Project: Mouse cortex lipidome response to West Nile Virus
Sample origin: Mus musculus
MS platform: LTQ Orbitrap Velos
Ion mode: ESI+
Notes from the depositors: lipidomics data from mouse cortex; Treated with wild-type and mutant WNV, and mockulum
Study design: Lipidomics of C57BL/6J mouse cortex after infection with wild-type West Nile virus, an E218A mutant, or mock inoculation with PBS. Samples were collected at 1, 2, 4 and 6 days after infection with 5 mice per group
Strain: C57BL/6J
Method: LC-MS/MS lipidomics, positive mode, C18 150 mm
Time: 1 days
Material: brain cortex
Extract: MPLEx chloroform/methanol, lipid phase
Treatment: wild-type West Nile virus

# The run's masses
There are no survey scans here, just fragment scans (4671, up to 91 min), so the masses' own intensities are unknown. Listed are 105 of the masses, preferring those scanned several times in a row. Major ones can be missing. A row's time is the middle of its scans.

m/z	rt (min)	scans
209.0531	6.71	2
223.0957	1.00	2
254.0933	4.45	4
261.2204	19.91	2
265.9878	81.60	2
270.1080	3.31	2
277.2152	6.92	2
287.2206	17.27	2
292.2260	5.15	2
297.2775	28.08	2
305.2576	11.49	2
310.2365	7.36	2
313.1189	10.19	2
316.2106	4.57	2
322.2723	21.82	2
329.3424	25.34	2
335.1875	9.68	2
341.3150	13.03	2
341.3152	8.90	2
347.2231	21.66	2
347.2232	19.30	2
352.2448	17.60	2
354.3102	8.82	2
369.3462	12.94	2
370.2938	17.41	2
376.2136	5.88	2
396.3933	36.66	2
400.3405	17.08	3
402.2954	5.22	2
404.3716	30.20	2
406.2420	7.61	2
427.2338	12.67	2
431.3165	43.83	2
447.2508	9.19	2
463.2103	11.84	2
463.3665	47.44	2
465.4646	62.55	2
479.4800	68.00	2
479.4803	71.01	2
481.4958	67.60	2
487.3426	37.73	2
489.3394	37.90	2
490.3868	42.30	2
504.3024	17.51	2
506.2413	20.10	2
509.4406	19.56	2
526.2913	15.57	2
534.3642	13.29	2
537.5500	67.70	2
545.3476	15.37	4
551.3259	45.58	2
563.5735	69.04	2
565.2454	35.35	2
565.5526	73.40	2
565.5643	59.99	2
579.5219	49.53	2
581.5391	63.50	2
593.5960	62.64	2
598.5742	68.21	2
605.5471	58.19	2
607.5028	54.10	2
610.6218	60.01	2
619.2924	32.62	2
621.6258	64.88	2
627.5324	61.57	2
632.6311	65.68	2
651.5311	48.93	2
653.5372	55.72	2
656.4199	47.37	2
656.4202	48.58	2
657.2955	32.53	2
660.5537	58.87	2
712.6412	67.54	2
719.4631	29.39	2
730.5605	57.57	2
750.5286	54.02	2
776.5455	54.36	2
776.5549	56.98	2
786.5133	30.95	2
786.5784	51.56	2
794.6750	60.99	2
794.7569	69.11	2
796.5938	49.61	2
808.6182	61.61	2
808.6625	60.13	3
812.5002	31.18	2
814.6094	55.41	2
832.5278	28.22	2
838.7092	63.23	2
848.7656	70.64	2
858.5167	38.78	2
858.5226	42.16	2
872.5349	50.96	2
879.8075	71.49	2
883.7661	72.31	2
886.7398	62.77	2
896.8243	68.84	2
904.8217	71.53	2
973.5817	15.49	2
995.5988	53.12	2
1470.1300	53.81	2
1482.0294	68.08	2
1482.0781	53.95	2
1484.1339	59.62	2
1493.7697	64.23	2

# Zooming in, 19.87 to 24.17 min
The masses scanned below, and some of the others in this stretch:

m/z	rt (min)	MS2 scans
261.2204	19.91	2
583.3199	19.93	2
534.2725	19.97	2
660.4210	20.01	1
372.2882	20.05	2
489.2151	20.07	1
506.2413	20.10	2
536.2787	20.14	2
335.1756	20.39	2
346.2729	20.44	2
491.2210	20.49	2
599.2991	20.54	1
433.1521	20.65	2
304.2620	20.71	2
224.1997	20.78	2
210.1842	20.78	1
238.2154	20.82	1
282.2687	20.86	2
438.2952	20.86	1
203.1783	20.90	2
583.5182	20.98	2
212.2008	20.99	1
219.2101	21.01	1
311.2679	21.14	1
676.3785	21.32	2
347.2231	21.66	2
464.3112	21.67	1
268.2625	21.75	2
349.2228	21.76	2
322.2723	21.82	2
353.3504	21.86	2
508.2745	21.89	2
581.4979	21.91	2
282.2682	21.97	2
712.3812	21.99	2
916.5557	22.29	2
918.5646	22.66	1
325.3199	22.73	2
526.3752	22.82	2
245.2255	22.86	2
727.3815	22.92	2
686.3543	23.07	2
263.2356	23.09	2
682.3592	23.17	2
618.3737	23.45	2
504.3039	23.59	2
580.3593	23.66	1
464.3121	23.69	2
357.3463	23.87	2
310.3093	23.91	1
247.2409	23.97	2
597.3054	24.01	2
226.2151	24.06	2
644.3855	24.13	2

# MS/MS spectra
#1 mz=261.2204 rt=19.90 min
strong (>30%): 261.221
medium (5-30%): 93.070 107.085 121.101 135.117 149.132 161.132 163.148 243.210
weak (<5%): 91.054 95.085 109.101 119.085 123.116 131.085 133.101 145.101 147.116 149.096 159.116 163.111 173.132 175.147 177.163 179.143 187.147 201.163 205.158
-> Composition C18H29O+; not identified further. Confidence 1.00.
Peak formulas, by exact mass:
261.221 = precursor
243.210 = C18H27+ (loss of H2O)
205.158 = C14H21O+ (loss of C4H8)
201.163 = C15H21+ (loss of C3H8O)
187.147 = C14H19+ (loss of C4H10O)
179.143 = C12H19O+ (loss of C6H10)
177.163 = C13H21+ (loss of C5H8O)
175.147 = C13H19+ (loss of C5H10O)
173.132 = C13H17+ (loss of C5H12O)
163.148 = C12H19+ (loss of C6H10O)
163.111 = C11H15O+ (loss of C7H14)
161.132 = C12H17+ (loss of C6H12O)
159.116 = C12H15+ (loss of C6H14O)
149.132 = C11H17+ (loss of C7H12O)
149.096 = C10H13O+ (loss of C8H16)
147.116 = C11H15+ (loss of C7H14O)
145.101 = C11H13+ (loss of C7H16O)
135.117 = C10H15+ (loss of C8H14O)
133.101 = C10H13+ (loss of C8H16O)
131.085 = C10H11+ (loss of C8H18O)
123.116 = C9H15+ (loss of C9H14O)
121.101 = C9H13+ (loss of C9H16O)
119.085 = C9H11+ (loss of C9H18O)
109.101 = C8H13+ (loss of C10H16O)
107.085 = C8H11+ (loss of C10H18O)
95.085 = C7H11+ (loss of C11H18O)
93.070 = C7H9+ (loss of C11H20O)
91.054 = C7H7+ (loss of C11H22O)

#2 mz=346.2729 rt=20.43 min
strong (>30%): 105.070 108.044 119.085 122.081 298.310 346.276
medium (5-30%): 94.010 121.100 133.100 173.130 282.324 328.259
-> Composition C22H36NO2+; not identified further. Confidence 0.96.
Ranked candidates for C22H35NO2 [M+H]+:
Dihydroatisine, C=C1C2CCC3(CCC4C5(C)CCCC4(CN(CCO)C5)C3C2)C1O (0.39)
C=CCC1(O)CCC2C3CCC4N(C)C(=O)CCC4(C)C3CCC21C (0.16)
C=C1C2CCC3(CCC4C5(C)CCCC4(CN(CC)C5)C3C2O)C1O (0.04)
something else (0.41)
Peak formulas, by exact mass:
346.276 = precursor
133.100 = C10H13+
121.100 = C9H13+
119.085 = C9H11+
108.044 = C6H6NO+
105.070 = C8H9+

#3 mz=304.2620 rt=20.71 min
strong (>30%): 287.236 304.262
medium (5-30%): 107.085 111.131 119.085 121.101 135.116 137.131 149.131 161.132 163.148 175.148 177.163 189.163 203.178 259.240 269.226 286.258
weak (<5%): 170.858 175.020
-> Composition C20H34NO+; not identified further. Confidence 1.00.
Peak formulas, by exact mass:
304.262 = precursor
287.236 = C20H31O+ (loss of NH3)
269.226 = C20H29+ (loss of H2O + NH3)
259.240 = C19H31+ (loss of CH3NO)
189.163 = C14H21+ (loss of C6H13NO)
177.163 = C13H21+ (loss of C7H13NO)
175.148 = C13H19+ (loss of C7H15NO)
163.148 = C12H19+ (loss of C8H15NO)
161.132 = C12H17+ (loss of C8H17NO)
137.131 = C10H17+ (loss of C10H17NO)
135.116 = C10H15+ (loss of C10H19NO)
121.101 = C9H13+ (loss of C11H21NO)
119.085 = C9H11+ (loss of C11H23NO)
107.085 = C8H11+ (loss of C12H23NO)

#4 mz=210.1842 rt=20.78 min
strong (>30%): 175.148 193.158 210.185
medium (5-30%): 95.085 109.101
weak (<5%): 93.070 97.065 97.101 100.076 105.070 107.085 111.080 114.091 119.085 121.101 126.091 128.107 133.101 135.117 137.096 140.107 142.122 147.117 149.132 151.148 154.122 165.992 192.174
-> Composition C13H24NO+; not identified further. Confidence 0.99.
Peak formulas, by exact mass:
210.185 = precursor
193.158 = C13H21O+ (loss of NH3)
175.148 = C13H19+ (loss of H2O + NH3)
151.148 = C11H19+ (loss of C2H5NO)
149.132 = C11H17+ (loss of C2H7NO)
147.117 = C11H15+
135.117 = C10H15+ (loss of C3H9NO)
133.101 = C10H13+
128.107 = C7H14NO+ (loss of C6H10)
114.091 = C6H12NO+ (loss of C7H12)
109.101 = C8H13+ (loss of C5H11NO)
100.076 = C5H10NO+ (loss of C8H14)
95.085 = C7H11+ (loss of C6H13NO)

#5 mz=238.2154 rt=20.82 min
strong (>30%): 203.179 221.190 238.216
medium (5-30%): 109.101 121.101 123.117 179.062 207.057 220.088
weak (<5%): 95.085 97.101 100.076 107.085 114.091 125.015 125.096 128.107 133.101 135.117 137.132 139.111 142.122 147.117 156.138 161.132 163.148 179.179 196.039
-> Composition C15H28NO+; not identified further. Confidence 0.99.
Peak formulas, by exact mass:
238.216 = precursor
221.190 = C15H25O+ (loss of NH3)
203.179 = C15H23+ (loss of H2O + NH3)
179.179 = C13H23+ (loss of C2H5NO)
161.132 = C12H17+
156.138 = C9H18NO+ (loss of C6H10)
142.122 = C8H16NO+ (loss of C7H12)
139.111 = C9H15O+ (loss of C6H13N)
137.132 = C10H17+ (loss of C5H11NO)
135.117 = C10H15+ (loss of C5H13NO)
128.107 = C7H14NO+ (loss of C8H14)
125.096 = C8H13O+ (loss of C7H15N)
123.117 = C9H15+ (loss of C6H13NO)
121.101 = C9H13+ (loss of C6H15NO)
114.091 = C6H12NO+ (loss of C9H16)
109.101 = C8H13+ (loss of C7H15NO)
107.085 = C8H11+ (loss of C7H17NO)
97.101 = C7H13+ (loss of C8H15NO)
95.085 = C7H11+ (loss of C8H17NO)

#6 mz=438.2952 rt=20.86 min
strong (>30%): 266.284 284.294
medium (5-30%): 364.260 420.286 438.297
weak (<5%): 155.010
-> [M+H]+ of LPE O-16:1, C21H44NO6P; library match, given at the level the spectrum supports. The chain is known only by its carbons and double bonds.
Peak formulas, by exact mass:
438.297 = precursor
420.286 = C21H43NO5P+ (loss of H2O)
364.260 = C18H39NO4P+ (loss of C3H6O2)
284.294 = C18H38NO+ (loss of C3H7O5P)
266.284 = C18H36N+ (loss of C3H9O6P)
155.010 = C3H8O5P+

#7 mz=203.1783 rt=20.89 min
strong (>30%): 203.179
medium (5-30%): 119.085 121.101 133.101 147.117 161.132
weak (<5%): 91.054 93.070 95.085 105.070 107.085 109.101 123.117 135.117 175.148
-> Composition C15H23+; not identified further. Confidence 1.00.
Peak formulas, by exact mass:
203.179 = precursor
175.148 = C13H19+ (loss of C2H4)
161.132 = C12H17+ (loss of C3H6)
147.117 = C11H15+ (loss of C4H8)
135.117 = C10H15+ (loss of C5H8)
133.101 = C10H13+ (loss of C5H10)
123.117 = C9H15+ (loss of C6H8)
121.101 = C9H13+ (loss of C6H10)
119.085 = C9H11+ (loss of C6H12)
109.101 = C8H13+ (loss of C7H10)
107.085 = C8H11+ (loss of C7H12)
105.070 = C8H9+ (loss of C7H14)
95.085 = C7H11+ (loss of C8H12)
93.070 = C7H9+ (loss of C8H14)
91.054 = C7H7+ (loss of C8H16)

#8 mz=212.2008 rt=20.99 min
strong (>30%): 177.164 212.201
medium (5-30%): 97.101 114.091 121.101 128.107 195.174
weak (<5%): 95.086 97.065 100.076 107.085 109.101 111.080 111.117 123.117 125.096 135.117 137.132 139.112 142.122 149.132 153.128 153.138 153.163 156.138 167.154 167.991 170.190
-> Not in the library, but it fragments like delta-Tridecalactone (CCCCCCCCC1CCCC(=O)O1) offset by -0.9840 = +HN -O. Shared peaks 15, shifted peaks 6. So [M+H]+ of C13H25NO. Suggests O replaced by NH (such as acid to amide). The link is tentative.
Peak formulas, by exact mass:
212.201 = precursor
195.174 = C13H23O+ (loss of NH3)
177.164 = C13H21+ (loss of H2O + NH3)
156.138 = C9H18NO+ (loss of C4H8)
153.128 = C10H17O+ (loss of C3H9N)
149.132 = C11H17+
142.122 = C8H16NO+ (loss of C5H10)
139.112 = C9H15O+ (loss of C4H11N)
137.132 = C10H17+ (loss of C3H9NO)
135.117 = C10H15+
128.107 = C7H14NO+ (loss of C6H12)
125.096 = C8H13O+ (loss of C5H13N)
123.117 = C9H15+ (loss of C4H11NO)
114.091 = C6H12NO+ (loss of C7H14)
111.117 = C8H15+ (loss of C5H11NO)
109.101 = C8H13+ (loss of C5H13NO)
107.085 = C8H11+
100.076 = C5H10NO+ (loss of C8H16)
97.101 = C7H13+ (loss of C6H13NO)
95.086 = C7H11+ (loss of C6H15NO)

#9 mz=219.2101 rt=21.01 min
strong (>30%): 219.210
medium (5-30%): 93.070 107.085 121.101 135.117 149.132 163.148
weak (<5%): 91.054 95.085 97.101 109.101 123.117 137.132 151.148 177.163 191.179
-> Composition C16H27+; not identified further. Confidence 1.00.
Peak formulas, by exact mass:
219.210 = precursor
177.163 = C13H21+ (loss of C3H6)
163.148 = C12H19+ (loss of C4H8)
149.132 = C11H17+ (loss of C5H10)
137.132 = C10H17+ (loss of C6H10)
135.117 = C10H15+ (loss of C6H12)
123.117 = C9H15+ (loss of C7H12)
121.101 = C9H13+ (loss of C7H14)
109.101 = C8H13+ (loss of C8H14)
107.085 = C8H11+ (loss of C8H16)
95.085 = C7H11+ (loss of C9H16)
93.070 = C7H9+ (loss of C9H18)
91.054 = C7H7+ (loss of C9H20)

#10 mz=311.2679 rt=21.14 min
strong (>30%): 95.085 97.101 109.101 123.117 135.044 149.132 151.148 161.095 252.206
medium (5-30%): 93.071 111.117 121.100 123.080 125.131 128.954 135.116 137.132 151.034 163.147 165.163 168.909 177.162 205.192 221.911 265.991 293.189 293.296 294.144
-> Tentative composition C18H35N2O2+. Confidence 0.65.
Peak formulas, by exact mass:
205.192 = C10H25N2O2+ (loss of C8H10)
165.163 = C12H21+ (loss of C6H14N2O2)
161.095 = C11H13O+
151.148 = C11H19+ (loss of C7H16N2O2)
149.132 = C11H17+ (loss of C7H18N2O2)
137.132 = C10H17+ (loss of C8H18N2O2)
135.116 = C10H15+ (loss of C8H20N2O2)
135.044 = C8H7O2+
123.117 = C9H15+ (loss of C9H20N2O2)
123.080 = C8H11O+ (loss of C10H24N2O)
121.100 = C9H13+ (loss of C9H22N2O2)
111.117 = C8H15+
109.101 = C8H13+
97.101 = C7H13+
95.085 = C7H11+
93.071 = C7H9+

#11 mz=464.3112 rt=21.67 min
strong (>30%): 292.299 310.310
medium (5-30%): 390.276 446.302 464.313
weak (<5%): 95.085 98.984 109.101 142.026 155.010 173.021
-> [M+H]+ of LPE O-18:2, C23H46NO6P. Confidence 0.95.
Peak formulas, by exact mass:
464.313 = precursor
446.302 = C23H45NO5P+ (loss of H2O)
390.276 = C20H41NO4P+ (loss of C3H6O2)
310.310 = C20H40NO+ (loss of C3H7O5P)
292.299 = C20H38N+ (loss of C3H9O6P)
155.010 = C3H8O5P+

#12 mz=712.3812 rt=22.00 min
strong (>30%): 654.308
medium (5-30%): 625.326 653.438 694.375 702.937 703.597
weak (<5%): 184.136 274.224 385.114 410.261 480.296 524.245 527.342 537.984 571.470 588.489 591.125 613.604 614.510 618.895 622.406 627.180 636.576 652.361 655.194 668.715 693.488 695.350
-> Ranked ion formulas (unconfirmed): C43H54NO8+ 0.10.

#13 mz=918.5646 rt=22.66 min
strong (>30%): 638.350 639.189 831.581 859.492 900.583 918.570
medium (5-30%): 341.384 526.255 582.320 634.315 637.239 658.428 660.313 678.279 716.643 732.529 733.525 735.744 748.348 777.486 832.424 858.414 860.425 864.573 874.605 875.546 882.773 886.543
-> Precursor loses CH4O to 886.543, C3H9N to 859.492.

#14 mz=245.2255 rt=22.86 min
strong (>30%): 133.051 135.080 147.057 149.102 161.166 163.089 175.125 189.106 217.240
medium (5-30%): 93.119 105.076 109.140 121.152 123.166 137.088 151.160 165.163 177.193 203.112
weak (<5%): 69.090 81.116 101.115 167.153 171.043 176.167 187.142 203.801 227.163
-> Composition C18H29+; not identified further. A better scan would help confirm this. Some main peaks are unassigned, so the spectrum may be mixed.

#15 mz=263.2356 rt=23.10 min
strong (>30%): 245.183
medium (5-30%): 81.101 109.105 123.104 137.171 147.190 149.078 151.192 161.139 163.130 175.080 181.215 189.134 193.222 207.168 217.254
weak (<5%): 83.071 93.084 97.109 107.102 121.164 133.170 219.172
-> Composition C18H31O+; not identified further. A better scan would help confirm this. Some main peaks are unassigned, so the spectrum may be mixed.

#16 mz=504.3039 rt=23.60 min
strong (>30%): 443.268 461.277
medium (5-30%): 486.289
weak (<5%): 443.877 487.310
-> Composition C23H48NNaO7P+; not identified further. A better scan would help confirm this. Some main peaks are unassigned, so the spectrum may be mixed.

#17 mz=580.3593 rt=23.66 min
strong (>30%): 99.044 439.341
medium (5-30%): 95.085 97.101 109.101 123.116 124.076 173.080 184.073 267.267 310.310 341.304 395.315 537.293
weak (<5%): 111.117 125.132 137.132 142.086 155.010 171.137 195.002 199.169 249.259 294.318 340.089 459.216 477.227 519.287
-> Composition C28H55NO9P+; not identified further. Confidence 0.99.
Peak formulas, by exact mass:
439.341 = C26H47O5+ (loss of C2H8NO4P)
395.315 = C24H43O4+ (loss of C4H12NO5P)
341.304 = C21H41O3+
310.310 = C20H40NO+
267.267 = C18H35O+
199.169 = C12H23O2+
184.073 = C5H15NO4P+
173.080 = C8H13O4+
171.137 = C10H19O2+
155.010 = C3H8O5P+
142.086 = C7H12NO2+
124.076 = C7H10NO+
123.116 = C9H15+
111.117 = C8H15+
109.101 = C8H13+
99.044 = C5H7O2+
97.101 = C7H13+
95.085 = C7H11+

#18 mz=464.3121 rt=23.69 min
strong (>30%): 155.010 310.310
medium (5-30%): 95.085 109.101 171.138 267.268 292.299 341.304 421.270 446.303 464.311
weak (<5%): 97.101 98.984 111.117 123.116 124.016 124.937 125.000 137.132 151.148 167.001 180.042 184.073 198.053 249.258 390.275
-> Ion C23H47NO6P+, likely [M+H]+ of C23H46NO6P; structure open. Confidence 0.78.
Peak formulas, by exact mass:
464.311 = precursor
446.303 = C23H45NO5P+ (loss of H2O)
421.270 = C21H42O6P+ (loss of C2H5N)
390.275 = C20H41NO4P+ (loss of C3H6O2)
341.304 = C21H41O3+ (loss of C2H6NO3P)
310.310 = C20H40NO+ (loss of C3H7O5P)
292.299 = C20H38N+ (loss of C3H9O6P)
267.268 = C18H35O+ (loss of C5H12NO5P)
171.138 = C10H19O2+
155.010 = C3H8O5P+
109.101 = C8H13+
95.085 = C7H11+

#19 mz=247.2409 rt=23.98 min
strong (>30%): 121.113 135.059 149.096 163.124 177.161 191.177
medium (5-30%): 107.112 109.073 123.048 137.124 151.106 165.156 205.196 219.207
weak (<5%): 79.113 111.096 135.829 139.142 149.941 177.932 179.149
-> Composition C18H31+; not identified further. A better scan would help confirm this. Some main peaks are unassigned, so the spectrum may be mixed.

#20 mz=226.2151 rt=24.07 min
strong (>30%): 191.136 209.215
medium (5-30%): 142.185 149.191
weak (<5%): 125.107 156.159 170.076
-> Composition C14H28NO+; not identified further. A better scan would help confirm this.

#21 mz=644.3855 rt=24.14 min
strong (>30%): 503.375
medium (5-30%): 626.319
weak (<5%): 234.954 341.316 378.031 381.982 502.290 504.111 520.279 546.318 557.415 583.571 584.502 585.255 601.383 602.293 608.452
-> Tentative composition C33H59NO9P+. A better scan would help confirm this.

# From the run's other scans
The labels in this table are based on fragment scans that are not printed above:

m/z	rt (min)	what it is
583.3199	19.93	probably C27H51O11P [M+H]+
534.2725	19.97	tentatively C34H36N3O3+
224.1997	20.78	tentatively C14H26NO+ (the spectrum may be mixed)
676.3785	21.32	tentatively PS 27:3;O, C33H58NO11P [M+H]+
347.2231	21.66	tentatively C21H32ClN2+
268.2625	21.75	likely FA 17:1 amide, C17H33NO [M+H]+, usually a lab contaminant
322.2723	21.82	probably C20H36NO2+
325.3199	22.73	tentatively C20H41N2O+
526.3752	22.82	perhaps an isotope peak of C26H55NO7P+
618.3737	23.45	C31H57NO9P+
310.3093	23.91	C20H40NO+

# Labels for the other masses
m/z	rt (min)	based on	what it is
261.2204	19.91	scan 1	C18H29O+
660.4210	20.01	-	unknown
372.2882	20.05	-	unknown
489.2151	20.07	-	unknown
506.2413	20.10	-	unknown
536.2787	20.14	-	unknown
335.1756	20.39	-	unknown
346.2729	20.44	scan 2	C22H36NO2+
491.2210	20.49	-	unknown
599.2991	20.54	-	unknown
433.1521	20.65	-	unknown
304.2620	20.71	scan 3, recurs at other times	C20H34NO+ (perhaps background, or a peak's tail)
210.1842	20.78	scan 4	C13H24NO+
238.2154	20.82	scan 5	C15H28NO+
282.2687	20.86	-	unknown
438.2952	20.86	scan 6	putatively LPE O-16:1, C21H44NO6P [M+H]+
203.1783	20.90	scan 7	C15H23+
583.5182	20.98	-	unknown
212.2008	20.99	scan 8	probably C13H25NO [M+H]+
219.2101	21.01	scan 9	C16H27+
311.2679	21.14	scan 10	tentatively C18H35N2O2+
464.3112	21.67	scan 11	LPE O-18:2, C23H46NO6P [M+H]+
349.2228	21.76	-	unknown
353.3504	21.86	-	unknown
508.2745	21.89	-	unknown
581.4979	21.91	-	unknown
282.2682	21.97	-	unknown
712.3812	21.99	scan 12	unknown
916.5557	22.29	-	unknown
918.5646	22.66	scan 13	unknown
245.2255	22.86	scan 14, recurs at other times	probably C18H29+ (the spectrum may be mixed) (perhaps background, or a peak's tail)
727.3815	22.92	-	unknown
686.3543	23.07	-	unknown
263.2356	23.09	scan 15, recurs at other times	probably C18H31O+ (the spectrum may be mixed) (perhaps background, or a peak's tail)
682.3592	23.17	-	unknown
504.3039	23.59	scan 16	probably C23H48NNaO7P+ (the spectrum may be mixed)
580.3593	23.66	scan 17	C28H55NO9P+
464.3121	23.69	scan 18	probably C23H46NO6P [M+H]+
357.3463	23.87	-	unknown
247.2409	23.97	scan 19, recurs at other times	probably C18H31+ (the spectrum may be mixed) (perhaps background, or a peak's tail)
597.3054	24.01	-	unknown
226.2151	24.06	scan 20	probably C14H28NO+
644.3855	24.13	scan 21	tentatively C33H59NO9P+